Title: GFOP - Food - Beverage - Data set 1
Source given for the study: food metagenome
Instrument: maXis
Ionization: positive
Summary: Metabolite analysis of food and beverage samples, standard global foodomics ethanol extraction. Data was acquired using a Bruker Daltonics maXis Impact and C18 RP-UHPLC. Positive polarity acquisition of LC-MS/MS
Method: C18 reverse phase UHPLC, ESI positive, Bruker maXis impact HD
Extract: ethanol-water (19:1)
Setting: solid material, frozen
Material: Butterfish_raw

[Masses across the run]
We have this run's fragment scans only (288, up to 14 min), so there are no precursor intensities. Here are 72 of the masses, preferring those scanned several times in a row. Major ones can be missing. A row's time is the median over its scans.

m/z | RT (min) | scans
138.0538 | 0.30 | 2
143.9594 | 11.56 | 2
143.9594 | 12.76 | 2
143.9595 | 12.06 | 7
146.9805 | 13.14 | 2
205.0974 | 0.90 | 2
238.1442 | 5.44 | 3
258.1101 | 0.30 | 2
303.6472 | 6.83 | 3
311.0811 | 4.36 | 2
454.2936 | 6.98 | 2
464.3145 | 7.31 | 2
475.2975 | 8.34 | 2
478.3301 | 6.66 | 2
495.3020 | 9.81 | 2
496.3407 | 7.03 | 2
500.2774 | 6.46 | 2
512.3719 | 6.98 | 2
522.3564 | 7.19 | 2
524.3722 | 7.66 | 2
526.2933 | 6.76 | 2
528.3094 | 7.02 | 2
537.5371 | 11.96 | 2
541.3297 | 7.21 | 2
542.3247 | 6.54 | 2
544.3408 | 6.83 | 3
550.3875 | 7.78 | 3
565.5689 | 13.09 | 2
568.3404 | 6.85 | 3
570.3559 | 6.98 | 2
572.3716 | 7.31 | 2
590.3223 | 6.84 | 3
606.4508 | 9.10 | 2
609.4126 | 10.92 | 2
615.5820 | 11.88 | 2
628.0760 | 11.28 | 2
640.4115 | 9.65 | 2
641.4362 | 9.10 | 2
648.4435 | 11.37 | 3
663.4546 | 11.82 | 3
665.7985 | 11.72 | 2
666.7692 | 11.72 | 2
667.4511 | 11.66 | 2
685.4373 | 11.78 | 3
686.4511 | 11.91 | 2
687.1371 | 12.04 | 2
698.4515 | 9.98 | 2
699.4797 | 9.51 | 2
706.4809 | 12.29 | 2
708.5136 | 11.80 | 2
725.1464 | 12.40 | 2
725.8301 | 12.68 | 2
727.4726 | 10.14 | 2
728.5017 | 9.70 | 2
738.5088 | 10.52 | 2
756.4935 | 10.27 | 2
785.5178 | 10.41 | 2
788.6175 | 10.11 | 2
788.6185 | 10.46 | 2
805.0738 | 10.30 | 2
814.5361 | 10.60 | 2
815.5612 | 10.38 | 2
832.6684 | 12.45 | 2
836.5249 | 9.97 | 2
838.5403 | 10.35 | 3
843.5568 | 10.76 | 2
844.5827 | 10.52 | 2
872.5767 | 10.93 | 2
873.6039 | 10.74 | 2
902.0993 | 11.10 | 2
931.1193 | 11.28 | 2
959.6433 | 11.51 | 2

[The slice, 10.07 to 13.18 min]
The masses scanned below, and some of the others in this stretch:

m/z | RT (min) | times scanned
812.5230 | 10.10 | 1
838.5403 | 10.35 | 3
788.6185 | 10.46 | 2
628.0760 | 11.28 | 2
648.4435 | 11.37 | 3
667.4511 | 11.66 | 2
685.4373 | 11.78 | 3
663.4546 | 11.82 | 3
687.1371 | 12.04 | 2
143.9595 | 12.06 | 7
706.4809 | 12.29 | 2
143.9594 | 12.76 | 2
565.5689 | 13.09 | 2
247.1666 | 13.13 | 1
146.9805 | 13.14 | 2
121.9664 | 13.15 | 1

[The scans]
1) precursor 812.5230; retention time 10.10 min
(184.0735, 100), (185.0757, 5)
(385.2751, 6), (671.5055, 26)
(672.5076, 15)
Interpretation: The ion is C47H75NO8P+.
Annotated peaks:
671.5055 C45H67O4+
385.2751 C25H37O3+

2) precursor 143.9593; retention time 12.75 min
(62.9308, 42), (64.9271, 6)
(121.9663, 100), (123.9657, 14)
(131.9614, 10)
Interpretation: Likely inorganic or metal-containing ion.

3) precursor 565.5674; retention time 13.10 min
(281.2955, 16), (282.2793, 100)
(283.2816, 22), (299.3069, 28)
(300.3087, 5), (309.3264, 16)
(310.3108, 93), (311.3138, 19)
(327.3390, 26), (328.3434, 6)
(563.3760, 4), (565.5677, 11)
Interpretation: Tentatively N-[2-(hexadecanoylamino)ethyl]octadecanamide, CCCCCCCCCCCCCCCCCC(=O)NCCNC(=O)CCCCCCCCCCCCCCC or a related isomer (C36H72N2O2, [M+H]+).
Annotated peaks:
565.5677 C36H73N2O2+ precursor
327.3390 C20H43N2O+
310.3108 C20H40NO+
299.3069 C18H39N2O+
282.2793 C18H36NO+
281.2955 C18H37N2+

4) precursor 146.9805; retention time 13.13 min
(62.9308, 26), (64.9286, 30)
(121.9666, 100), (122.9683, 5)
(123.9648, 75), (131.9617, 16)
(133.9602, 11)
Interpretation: Likely inorganic or metal-containing ion.

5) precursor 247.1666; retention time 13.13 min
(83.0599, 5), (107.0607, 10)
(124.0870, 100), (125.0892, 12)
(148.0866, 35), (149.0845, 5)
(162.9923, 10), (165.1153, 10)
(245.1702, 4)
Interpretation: Best ion formula, uncertain: C12H19N6+. This spectrum alone may not be enough to confirm it.
Annotated peaks:
148.0866 C8H10N3+ (C4H9N3 lost)
124.0870 C6H10N3+
107.0607 C6H7N2+
83.0599 C4H7N2+

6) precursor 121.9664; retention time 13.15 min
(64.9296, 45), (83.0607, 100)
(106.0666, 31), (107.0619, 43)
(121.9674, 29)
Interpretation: Likely inorganic or metal-containing ion. A better scan would help confirm this.

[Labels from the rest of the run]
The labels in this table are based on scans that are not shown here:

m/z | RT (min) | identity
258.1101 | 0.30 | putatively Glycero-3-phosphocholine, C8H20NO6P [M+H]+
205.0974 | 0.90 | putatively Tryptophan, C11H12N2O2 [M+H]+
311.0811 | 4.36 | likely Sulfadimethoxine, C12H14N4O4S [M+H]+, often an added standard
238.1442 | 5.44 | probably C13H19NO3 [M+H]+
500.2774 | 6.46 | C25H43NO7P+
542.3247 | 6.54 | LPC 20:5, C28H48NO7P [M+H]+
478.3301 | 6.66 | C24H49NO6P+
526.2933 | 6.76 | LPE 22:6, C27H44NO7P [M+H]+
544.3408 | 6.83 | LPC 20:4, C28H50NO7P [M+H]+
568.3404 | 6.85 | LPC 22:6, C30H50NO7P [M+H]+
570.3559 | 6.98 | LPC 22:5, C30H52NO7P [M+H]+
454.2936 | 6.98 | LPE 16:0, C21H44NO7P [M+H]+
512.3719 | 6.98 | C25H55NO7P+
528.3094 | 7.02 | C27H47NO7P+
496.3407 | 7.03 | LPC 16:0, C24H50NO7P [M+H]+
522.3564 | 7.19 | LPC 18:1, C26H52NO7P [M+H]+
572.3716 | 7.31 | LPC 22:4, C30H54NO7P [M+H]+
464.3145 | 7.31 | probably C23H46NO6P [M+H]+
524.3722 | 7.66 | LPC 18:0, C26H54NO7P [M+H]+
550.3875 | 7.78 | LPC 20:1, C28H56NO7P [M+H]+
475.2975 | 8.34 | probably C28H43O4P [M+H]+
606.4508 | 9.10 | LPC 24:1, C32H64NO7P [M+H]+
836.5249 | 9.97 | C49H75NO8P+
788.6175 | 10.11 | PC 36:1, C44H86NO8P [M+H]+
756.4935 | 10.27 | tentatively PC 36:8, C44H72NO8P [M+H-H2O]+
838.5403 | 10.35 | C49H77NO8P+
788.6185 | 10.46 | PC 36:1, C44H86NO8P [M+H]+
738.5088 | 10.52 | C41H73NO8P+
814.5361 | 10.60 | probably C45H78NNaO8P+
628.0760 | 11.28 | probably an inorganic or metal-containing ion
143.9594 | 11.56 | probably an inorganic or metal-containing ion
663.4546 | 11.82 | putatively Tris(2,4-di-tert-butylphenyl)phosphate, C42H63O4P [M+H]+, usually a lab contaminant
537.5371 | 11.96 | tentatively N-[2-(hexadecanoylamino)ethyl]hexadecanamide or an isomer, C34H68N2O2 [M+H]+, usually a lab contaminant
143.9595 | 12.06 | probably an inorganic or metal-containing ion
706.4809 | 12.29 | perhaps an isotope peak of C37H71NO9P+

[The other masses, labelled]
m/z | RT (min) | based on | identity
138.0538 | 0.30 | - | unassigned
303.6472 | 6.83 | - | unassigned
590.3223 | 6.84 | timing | probably [M+Na]+ of the molecule that gives 568.3404 (LPC 22:6)
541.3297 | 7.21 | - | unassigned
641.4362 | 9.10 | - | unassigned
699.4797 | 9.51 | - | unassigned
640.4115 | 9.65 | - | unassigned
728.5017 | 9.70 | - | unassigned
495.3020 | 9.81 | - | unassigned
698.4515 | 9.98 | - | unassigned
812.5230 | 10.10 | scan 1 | C47H75NO8P+
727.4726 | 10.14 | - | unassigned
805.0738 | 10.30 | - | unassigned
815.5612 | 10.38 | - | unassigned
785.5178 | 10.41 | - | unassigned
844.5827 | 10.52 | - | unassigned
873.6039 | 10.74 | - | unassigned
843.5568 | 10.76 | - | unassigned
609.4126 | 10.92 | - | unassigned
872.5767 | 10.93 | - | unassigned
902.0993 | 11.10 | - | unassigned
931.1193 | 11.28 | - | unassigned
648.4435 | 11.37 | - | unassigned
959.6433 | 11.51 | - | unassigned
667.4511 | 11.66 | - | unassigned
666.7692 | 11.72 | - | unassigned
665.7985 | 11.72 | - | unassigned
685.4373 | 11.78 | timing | probably [M+Na]+ of the molecule that gives 663.4546 (putatively Tris(2,4-di-tert-butylphenyl)phosphate), usually a lab contaminant
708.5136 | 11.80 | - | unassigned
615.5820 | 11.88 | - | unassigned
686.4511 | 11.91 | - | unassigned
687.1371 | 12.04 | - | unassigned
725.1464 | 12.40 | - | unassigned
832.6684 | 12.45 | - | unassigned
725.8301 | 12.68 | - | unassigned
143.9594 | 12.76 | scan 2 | probably an inorganic or metal-containing ion
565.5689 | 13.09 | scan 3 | tentatively N-[2-(hexadecanoylamino)ethyl]octadecanamide or an isomer, C36H72N2O2 [M+H]+, usually a lab contaminant
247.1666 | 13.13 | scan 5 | tentatively C12H19N6+
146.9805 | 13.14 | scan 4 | probably an inorganic or metal-containing ion
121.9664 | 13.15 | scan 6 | probably an inorganic or metal-containing ion

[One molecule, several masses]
- At 6.85 min, 2 masses probably come from one molecule, LPC 22:6 (C30H50NO7P): 568.3404 [M+H]+ and 590.3223 [M+Na]+.
- At 11.82 min, 2 masses probably come from one molecule, putatively Tris(2,4-di-tert-butylphenyl)phosphate (C42H63O4P), usually a lab contaminant: 663.4546 [M+H]+ and 685.4373 [M+Na]+.